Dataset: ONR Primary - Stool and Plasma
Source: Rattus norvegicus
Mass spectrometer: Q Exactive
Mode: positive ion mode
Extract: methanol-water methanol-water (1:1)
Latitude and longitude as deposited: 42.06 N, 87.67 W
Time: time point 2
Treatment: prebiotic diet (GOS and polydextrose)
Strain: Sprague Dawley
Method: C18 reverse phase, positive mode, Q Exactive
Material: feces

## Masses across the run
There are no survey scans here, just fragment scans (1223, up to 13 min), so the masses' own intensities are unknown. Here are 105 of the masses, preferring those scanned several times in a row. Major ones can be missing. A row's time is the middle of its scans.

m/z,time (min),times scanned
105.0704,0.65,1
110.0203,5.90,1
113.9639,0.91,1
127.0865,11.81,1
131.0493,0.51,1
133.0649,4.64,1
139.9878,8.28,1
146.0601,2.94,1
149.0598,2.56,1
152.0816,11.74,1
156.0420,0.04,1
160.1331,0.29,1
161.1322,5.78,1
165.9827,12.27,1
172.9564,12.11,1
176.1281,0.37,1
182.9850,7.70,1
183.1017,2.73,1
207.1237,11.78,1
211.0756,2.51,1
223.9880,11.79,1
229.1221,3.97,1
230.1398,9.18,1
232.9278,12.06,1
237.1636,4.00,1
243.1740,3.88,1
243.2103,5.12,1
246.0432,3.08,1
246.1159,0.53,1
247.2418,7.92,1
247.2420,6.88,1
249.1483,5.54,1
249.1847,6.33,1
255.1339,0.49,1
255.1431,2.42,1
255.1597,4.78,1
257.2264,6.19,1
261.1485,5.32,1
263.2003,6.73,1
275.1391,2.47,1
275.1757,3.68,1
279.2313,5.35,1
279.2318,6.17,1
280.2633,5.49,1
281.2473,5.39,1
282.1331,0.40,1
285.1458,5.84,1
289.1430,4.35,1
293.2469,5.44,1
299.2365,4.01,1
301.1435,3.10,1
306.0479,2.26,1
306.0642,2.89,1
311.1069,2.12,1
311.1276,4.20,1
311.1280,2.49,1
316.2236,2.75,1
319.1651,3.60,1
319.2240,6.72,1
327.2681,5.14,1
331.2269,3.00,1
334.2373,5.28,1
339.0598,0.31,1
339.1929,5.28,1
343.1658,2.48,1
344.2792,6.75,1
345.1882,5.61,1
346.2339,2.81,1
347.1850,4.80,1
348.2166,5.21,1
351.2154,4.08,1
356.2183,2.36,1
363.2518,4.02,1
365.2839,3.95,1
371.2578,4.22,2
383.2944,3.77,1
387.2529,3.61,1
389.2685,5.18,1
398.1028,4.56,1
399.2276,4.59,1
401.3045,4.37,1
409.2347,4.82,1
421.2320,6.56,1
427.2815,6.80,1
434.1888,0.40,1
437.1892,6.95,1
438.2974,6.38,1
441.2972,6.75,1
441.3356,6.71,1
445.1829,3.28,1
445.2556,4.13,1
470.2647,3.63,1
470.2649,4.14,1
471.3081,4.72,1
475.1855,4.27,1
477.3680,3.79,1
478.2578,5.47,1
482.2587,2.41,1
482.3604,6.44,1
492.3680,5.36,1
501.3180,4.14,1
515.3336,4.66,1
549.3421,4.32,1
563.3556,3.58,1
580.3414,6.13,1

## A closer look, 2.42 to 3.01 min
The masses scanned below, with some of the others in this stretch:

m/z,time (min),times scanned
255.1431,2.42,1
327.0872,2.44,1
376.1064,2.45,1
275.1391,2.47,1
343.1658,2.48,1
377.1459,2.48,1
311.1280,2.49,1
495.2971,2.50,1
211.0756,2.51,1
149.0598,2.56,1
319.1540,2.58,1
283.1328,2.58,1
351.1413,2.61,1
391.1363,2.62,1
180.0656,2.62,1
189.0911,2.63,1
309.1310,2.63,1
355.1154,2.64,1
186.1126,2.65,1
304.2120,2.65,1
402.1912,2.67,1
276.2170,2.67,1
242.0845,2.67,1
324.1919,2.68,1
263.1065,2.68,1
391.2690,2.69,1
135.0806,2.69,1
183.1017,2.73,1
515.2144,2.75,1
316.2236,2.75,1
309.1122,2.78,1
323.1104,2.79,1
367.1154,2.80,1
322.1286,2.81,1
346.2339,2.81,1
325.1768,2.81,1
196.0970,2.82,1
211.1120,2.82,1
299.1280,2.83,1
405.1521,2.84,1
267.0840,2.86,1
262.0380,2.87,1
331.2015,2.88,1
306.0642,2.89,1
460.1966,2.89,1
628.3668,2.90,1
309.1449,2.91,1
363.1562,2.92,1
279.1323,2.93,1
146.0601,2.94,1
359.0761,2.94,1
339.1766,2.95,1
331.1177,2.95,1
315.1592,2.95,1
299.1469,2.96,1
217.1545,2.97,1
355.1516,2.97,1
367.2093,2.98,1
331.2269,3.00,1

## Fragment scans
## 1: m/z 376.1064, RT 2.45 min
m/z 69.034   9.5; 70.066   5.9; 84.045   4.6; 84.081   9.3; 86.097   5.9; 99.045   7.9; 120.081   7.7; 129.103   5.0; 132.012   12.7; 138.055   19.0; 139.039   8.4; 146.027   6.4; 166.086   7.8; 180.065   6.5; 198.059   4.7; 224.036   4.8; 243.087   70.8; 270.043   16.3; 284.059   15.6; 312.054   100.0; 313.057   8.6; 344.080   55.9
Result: Candidate ion formulas, none certain: C15H22NO8S+, score 0.14. Neutral losses: CH4O to 344.080. Fragments with one fitting formula: 139.039 C7H7O3+, 138.055 C7H8NO2+, 120.081 C8H10N+, 99.045 C5H7O2+, 86.097 C5H12N+, 84.081 C5H10N+, 69.034 C4H5O+.

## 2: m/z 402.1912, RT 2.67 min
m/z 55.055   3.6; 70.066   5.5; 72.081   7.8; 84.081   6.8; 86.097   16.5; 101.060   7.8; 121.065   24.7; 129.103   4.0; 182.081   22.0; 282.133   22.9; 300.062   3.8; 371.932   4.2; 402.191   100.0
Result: Fragments with one fitting formula: 129.103 C6H13N2O+, 121.065 C8H9O+, 101.060 C5H9O2+, 86.097 C5H12N+, 84.081 C5H10N+, 72.081 C4H10N+. Often a marker: 86.097 (leucine or isoleucine immonium), 84.081 (lysine or pipecolate immonium); isomers are possible.

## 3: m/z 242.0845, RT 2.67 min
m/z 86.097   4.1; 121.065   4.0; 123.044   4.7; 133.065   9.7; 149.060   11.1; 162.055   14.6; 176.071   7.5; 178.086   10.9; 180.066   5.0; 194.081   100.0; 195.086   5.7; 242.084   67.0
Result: Candidate ion formulas, none certain: C11H16NO3S+, score 0.79. Top candidate: [M+H]+ of C11H15NO3S. If C11H16NO3S+: assigned product ions: 194.081 C10H12NO3+, 180.066 C9H10NO3+, 178.086 C10H12NO2+, 176.071 C10H10NO2+, 162.055 C9H8NO2+, 149.060 C9H9O2+, 133.065 C9H9O+, 123.044 C7H7O2+, 121.065 C8H9O+, 86.097 C5H12N+. Neutral losses: CH4S to 194.081.

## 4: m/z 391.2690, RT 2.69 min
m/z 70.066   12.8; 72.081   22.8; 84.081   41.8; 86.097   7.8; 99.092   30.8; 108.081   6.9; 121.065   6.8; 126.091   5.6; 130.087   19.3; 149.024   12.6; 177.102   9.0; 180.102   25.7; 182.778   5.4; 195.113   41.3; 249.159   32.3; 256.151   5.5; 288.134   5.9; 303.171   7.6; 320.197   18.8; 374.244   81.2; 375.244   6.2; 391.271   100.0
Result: Tentative composition C21H35N4O3+. (p = 0.72).
Peak formulas, by exact mass: 70.066: C4H8N+ | 72.081: C4H10N+ | 84.081: C5H10N+ | 86.097: C5H12N+ | 99.092: C5H11N2+ | 108.081: C7H10N+ | 121.065: C8H9O+ | 126.091: C7H12NO+ | 130.087: C6H12NO2+ | 149.024: C8H5O3+ | 177.102: C10H13N2O+ | 180.102: C10H14NO2+ | 195.113: C10H15N2O2+ | 249.159: C14H21N2O2+ | 303.171: C17H23N2O3+ | 320.197: C17H26N3O3+ | 374.244: C21H32N3O3+ | 391.271: precursor

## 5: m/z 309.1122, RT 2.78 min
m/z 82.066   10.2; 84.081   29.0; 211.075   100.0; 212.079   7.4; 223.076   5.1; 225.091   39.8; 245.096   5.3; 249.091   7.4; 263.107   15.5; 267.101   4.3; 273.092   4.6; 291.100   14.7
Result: Level 4: C19H17O4+.
Peak formulas, by exact mass: 211.075: C14H11O2+ | 223.076: C15H11O2+ | 225.091: C15H13O2+ | 245.096: C18H13O+ | 249.091: C17H13O2+ | 263.107: C18H15O2+ | 267.101: C17H15O3+ | 273.092: C19H13O2+

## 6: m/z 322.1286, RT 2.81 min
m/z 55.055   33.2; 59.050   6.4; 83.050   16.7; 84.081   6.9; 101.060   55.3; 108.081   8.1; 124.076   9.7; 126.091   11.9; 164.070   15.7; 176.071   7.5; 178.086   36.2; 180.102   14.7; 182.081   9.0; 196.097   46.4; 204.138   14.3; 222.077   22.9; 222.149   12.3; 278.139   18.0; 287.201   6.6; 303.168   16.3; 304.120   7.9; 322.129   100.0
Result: The ion is C16H20NO6+. (p = 0.98).
Peak formulas, by exact mass: 55.055: C4H7+ | 59.050: C3H7O+ | 83.050: C5H7O+ | 84.081: C5H10N+ | 101.060: C5H9O2+ | 108.081: C7H10N+ | 124.076: C7H10NO+ | 126.091: C7H12NO+ | 164.070: C9H10NO2+ | 176.071: C10H10NO2+ | 178.086: C10H12NO2+ | 180.102: C10H14NO2+ | 182.081: C9H12NO3+ | 196.097: C10H14NO3+ | 204.138: C13H18NO+ | 222.077: C11H12NO4+ | 222.149: C13H20NO2+ | 278.139: C15H20NO4+ | 322.129: precursor

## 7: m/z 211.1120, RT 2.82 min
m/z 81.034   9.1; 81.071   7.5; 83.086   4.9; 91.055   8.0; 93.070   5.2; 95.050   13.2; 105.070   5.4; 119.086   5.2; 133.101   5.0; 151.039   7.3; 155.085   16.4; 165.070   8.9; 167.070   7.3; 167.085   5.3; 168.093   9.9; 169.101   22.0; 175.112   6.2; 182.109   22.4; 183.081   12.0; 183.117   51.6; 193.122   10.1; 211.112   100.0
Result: Tentative composition C15H15O+. (p = 0.70).
Peak formulas, by exact mass: 81.034: C5H5O+ | 81.071: C6H9+ | 91.055: C7H7+ | 93.070: C7H9+ | 95.050: C6H7O+ | 105.070: C8H9+ | 119.086: C9H11+ | 155.085: C12H11+ | 165.070: C13H9+ | 167.085: C13H11+ | 168.093: C13H12+• | 169.101: C13H13+ | 182.109: C14H14+• | 183.081: C13H11O+ | 183.117: C14H15+ | 211.112: precursor

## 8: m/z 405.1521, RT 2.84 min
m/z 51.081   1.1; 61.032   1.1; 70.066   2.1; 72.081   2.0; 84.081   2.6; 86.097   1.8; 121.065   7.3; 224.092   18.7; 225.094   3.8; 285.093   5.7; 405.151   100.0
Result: Fragments with one fitting formula: 121.065 C8H9O+, 84.081 C5H10N+, 72.081 C4H10N+, 70.066 C4H8N+.

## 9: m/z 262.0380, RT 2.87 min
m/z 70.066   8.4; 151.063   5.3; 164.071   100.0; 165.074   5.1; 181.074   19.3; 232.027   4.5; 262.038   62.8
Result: C9H12NO6S+ fits the precursor's mass; [M+H]+ of C9H11NO6S. Structure not assigned.
Peak formulas, by exact mass: 70.066: C4H8N+ | 164.071: C9H10NO2+ | 181.074: C9H11NO3+• | 232.027: C8H10NO5S+ | 262.038: precursor

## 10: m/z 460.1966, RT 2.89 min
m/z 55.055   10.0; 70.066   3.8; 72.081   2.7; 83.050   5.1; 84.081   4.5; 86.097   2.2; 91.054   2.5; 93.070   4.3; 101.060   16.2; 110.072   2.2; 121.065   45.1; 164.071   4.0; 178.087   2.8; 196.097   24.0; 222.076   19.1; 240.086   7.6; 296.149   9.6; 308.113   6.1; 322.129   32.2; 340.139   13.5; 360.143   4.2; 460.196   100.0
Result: Candidate ion formulas, none certain: C24H30NO8+, score 0.76. If C24H30NO8+: fragment formulas: 340.139 C16H22NO7+, 322.129 C16H20NO6+, 308.113 C15H18NO6+, 296.149 C15H22NO5+, 222.076 C11H12NO4+, 196.097 C10H14NO3+, 178.087 C10H12NO2+, 164.071 C9H10NO2+, 121.065 C8H9O+, 101.060 C5H9O2+, 93.070 C7H9+, 91.054 C7H7+, 83.050 C5H7O+, 55.055 C4H7+.

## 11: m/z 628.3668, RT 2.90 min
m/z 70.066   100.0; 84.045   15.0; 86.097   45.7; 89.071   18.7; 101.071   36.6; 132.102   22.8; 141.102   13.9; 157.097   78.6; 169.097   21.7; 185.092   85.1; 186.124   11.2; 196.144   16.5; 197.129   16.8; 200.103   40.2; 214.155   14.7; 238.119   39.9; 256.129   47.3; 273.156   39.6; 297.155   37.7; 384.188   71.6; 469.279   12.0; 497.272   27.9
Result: C28H50N7O9+; most likely C28H49N7O9 as [M+H]+. No structure assigned. (p = 0.96). Likely class: Polypeptides.
Peak formulas, by exact mass: 70.066: C4H8N+ | 84.045: C4H6NO+ | 86.097: C5H12N+ | 89.071: C3H9N2O+ | 101.071: C4H9N2O+ | 132.102: C6H14NO2+ | 141.102: C7H13N2O+ | 157.097: C7H13N2O2+ | 169.097: C8H13N2O2+ | 185.092: C8H13N2O3+ | 186.124: C8H16N3O2+ | 196.144: C10H18N3O+ | 197.129: C10H17N2O2+ | 200.103: C8H14N3O3+ | 214.155: C10H20N3O2+ | 238.119: C11H16N3O3+ | 256.129: C11H18N3O4+ | 273.156: C11H21N4O4+ | 384.188: C16H26N5O6+ | 497.272: C22H37N6O7+

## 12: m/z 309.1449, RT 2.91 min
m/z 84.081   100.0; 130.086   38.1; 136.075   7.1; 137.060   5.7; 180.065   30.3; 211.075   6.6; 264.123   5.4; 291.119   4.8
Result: Candidate ion formulas, none certain: C15H21N2O5+, score 0.19. Fragments with one fitting formula: 137.060 C8H9O2+, 130.086 C6H12NO2+, 84.081 C5H10N+. Often a marker: 84.081 (lysine or pipecolate immonium); isomers are possible.

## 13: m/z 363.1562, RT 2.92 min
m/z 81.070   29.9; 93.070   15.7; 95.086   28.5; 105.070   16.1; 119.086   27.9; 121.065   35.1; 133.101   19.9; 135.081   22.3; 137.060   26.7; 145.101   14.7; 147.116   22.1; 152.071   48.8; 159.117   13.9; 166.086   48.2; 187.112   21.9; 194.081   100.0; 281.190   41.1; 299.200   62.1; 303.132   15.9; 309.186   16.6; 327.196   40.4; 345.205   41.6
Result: Tentative composition C18H23N2O6+. A better scan would help confirm this. (p = 0.70).
Peak formulas, by exact mass: 81.070: C6H9+ | 93.070: C7H9+ | 95.086: C7H11+ | 105.070: C8H9+ | 119.086: C9H11+ | 121.065: C8H9O+ | 133.101: C10H13+ | 135.081: C9H11O+ | 137.060: C8H9O2+ | 145.101: C11H13+ | 147.116: C11H15+ | 152.071: C8H10NO2+ | 159.117: C12H15+ | 166.086: C9H12NO2+ | 187.112: C13H15O+ | 194.081: C10H12NO3+

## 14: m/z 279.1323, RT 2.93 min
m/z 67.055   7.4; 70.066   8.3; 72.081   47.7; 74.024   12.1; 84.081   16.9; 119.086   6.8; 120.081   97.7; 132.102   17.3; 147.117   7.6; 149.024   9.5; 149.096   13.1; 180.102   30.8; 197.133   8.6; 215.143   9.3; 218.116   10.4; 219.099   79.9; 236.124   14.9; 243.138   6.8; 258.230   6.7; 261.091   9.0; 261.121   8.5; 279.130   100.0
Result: Fragments with one fitting formula: 149.096 C10H13O+, 147.117 C11H15+, 132.102 C6H14NO2+, 120.081 C8H10N+, 119.086 C9H11+, 84.081 C5H10N+, 74.024 C2H4NO2+, 72.081 C4H10N+. Often a marker: 120.081 (phenylalanine immonium), 84.081 (lysine or pipecolate immonium); isomers are possible.

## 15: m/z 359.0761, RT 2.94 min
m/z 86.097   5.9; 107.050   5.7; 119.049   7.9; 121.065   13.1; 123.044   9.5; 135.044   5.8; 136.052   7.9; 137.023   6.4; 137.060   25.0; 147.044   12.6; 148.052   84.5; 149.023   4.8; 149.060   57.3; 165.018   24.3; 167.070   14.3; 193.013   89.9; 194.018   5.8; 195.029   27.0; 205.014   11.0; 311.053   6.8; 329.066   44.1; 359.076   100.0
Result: C18H15O8+; most likely C18H14O8 as [M+H]+. No structure assigned. (p = 0.99). Likely class: Coumarinolignans.
Peak formulas, by exact mass: 107.050: C7H7O+ | 119.049: C8H7O+ | 121.065: C8H9O+ | 123.044: C7H7O2+ | 135.044: C8H7O2+ | 137.023: C7H5O3+ | 137.060: C8H9O2+ | 147.044: C9H7O2+ | 148.052: C9H8O2+• | 149.023: C8H5O3+ | 149.060: C9H9O2+ | 165.018: C8H5O4+ | 193.013: C9H5O5+ | 195.029: C9H7O5+ | 329.066: C17H13O7+ | 359.076: precursor
Chance of each structure for C18H14O8 [M+H]+: O=c1ccc2cc3c(c(O)c2o1)OC(CO)C(c1ccc(O)c(O)c1)O3 (in silico): 0.06 | O=c1ccc2cc(O)c3c(c2o1)OC(CO)C(c1ccc(O)c(O)c1)O3 (in silico): 0.06 | other: 0.88

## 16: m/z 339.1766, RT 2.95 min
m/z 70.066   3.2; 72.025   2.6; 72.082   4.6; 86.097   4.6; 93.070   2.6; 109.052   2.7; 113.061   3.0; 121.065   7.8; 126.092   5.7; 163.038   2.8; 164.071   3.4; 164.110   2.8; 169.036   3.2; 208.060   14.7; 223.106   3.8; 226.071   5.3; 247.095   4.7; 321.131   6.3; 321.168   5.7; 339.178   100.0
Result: Neutral losses: H2O to 321.168. Fragments with one fitting formula: 126.092 C7H12NO+, 121.065 C8H9O+, 93.070 C7H9+, 86.097 C5H12N+, 70.066 C4H8N+. Often a marker: 86.097 (leucine or isoleucine immonium), 70.066 (proline immonium); isomers are possible.

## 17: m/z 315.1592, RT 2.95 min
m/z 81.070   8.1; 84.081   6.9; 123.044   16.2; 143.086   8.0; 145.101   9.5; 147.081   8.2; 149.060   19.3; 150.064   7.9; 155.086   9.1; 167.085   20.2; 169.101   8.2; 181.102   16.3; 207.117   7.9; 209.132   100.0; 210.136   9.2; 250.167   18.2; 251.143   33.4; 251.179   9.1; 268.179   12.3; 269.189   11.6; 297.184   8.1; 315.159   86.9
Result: C19H23O4+; most likely C19H22O4 as [M+H]+. No structure assigned. (p = 0.80).
Peak formulas, by exact mass: 81.070: C6H9+ | 123.044: C7H7O2+ | 143.086: C11H11+ | 145.101: C11H13+ | 147.081: C10H11O+ | 149.060: C9H9O2+ | 155.086: C12H11+ | 167.085: C13H11+ | 169.101: C13H13+ | 181.102: C14H13+ | 207.117: C16H15+ | 209.132: C16H17+ | 251.143: C18H19O+ | 315.159: precursor

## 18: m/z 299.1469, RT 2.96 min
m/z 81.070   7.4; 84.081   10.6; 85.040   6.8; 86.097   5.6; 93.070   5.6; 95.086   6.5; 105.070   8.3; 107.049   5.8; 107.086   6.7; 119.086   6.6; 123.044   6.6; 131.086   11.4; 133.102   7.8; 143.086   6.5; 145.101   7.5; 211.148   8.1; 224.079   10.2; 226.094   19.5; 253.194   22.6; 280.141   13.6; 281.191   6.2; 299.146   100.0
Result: Fragments with one fitting formula: 145.101 C11H13+, 143.086 C11H11+, 133.102 C10H13+, 131.086 C10H11+, 119.086 C9H11+, 107.086 C8H11+, 107.049 C7H7O+, 105.070 C8H9+, 95.086 C7H11+, 93.070 C7H9+, 86.097 C5H12N+, 85.040 C3H5N2O+, 84.081 C5H10N+, 81.070 C6H9+. Often a marker: 84.081 (lysine or pipecolate immonium); isomers are possible.

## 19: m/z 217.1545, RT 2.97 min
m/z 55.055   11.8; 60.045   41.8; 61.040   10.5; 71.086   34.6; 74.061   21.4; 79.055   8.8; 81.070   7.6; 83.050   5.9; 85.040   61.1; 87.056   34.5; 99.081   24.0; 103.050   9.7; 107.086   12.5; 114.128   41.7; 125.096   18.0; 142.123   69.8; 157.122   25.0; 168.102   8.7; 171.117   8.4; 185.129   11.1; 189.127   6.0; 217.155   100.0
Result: C10H21N2O3+; most likely C10H20N2O3 as [M+H]+. No structure assigned. (p = 0.89).
Peak formulas, by exact mass: 55.055: C4H7+ | 60.045: C2H6NO+ | 71.086: C5H11+ | 74.061: C3H8NO+ | 79.055: C6H7+ | 81.070: C6H9+ | 83.050: C5H7O+ | 85.040: C3H5N2O+ | 87.056: C3H7N2O+ | 99.081: C6H11O+ | 103.050: C3H7N2O2+ | 107.086: C8H11+ | 114.128: C7H16N+ | 125.096: C8H13O+ | 142.123: C8H16NO+ | 157.122: C9H17O2+ | 168.102: C9H14NO2+ | 185.129: C9H17N2O2+ | 217.155: precursor

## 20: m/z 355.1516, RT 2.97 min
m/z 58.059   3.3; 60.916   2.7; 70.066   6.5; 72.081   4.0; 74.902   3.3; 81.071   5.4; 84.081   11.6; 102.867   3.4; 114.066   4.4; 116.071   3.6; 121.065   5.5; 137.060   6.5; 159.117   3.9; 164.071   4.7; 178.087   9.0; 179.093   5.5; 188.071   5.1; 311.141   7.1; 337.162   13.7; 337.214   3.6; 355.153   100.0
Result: Fragments with one fitting formula: 159.117 C12H15+, 114.066 C4H8N3O+, 84.081 C5H10N+, 81.071 C6H9+, 72.081 C4H10N+. Often a marker: 84.081 (lysine or pipecolate immonium); isomers are possible.

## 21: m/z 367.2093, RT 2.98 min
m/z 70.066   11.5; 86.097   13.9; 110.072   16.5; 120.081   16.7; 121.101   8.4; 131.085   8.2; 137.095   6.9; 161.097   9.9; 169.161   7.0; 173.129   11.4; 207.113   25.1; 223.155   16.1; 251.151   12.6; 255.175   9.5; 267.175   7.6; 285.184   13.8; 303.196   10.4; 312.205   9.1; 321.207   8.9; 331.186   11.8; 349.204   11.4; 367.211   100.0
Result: Fragments with one fitting formula: 173.129 C8H17N2O2+, 131.085 C10H11+, 120.081 C8H10N+, 86.097 C5H12N+. Often a marker: 120.081 (phenylalanine immonium), 86.097 (leucine or isoleucine immonium); isomers are possible.

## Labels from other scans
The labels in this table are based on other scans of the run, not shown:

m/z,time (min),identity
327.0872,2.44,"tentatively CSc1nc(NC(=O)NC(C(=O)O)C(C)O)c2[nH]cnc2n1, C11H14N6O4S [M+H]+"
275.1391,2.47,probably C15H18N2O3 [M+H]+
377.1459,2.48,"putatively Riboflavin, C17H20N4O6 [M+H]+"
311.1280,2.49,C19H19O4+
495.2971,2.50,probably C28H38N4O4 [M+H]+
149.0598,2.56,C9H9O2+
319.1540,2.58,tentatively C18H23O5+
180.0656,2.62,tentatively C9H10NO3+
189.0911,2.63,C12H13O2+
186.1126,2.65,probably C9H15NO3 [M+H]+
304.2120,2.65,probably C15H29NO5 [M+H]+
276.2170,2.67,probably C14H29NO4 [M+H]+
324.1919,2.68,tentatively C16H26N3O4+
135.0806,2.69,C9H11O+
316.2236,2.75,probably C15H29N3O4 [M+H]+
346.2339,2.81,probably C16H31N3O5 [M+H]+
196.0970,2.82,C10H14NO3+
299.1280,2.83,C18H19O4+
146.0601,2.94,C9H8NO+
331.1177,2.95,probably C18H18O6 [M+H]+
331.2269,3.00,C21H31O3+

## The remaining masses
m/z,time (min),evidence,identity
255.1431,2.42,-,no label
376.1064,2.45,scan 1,no label
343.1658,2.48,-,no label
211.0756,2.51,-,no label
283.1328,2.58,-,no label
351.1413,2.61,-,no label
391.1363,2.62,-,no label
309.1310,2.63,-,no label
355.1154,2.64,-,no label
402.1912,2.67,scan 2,no label
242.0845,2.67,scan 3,no label
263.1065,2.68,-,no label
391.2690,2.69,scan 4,tentatively C21H35N4O3+
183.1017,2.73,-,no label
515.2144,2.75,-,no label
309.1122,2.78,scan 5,C19H17O4+
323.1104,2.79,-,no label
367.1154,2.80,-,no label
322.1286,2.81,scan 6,C16H20NO6+
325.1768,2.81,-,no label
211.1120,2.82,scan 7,tentatively C15H15O+
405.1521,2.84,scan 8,no label
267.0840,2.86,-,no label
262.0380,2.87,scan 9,probably C9H11NO6S [M+H]+
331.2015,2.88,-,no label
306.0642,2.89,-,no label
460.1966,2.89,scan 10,no label
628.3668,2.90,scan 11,probably C28H49N7O9 [M+H]+
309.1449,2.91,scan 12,no label
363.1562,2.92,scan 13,tentatively C18H23N2O6+
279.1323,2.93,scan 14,no label
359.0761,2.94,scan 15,probably C18H14O8 [M+H]+
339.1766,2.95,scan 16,no label
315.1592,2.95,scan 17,probably C19H22O4 [M+H]+
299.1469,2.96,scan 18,no label
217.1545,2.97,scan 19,probably C10H20N2O3 [M+H]+
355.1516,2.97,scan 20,no label
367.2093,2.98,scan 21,no label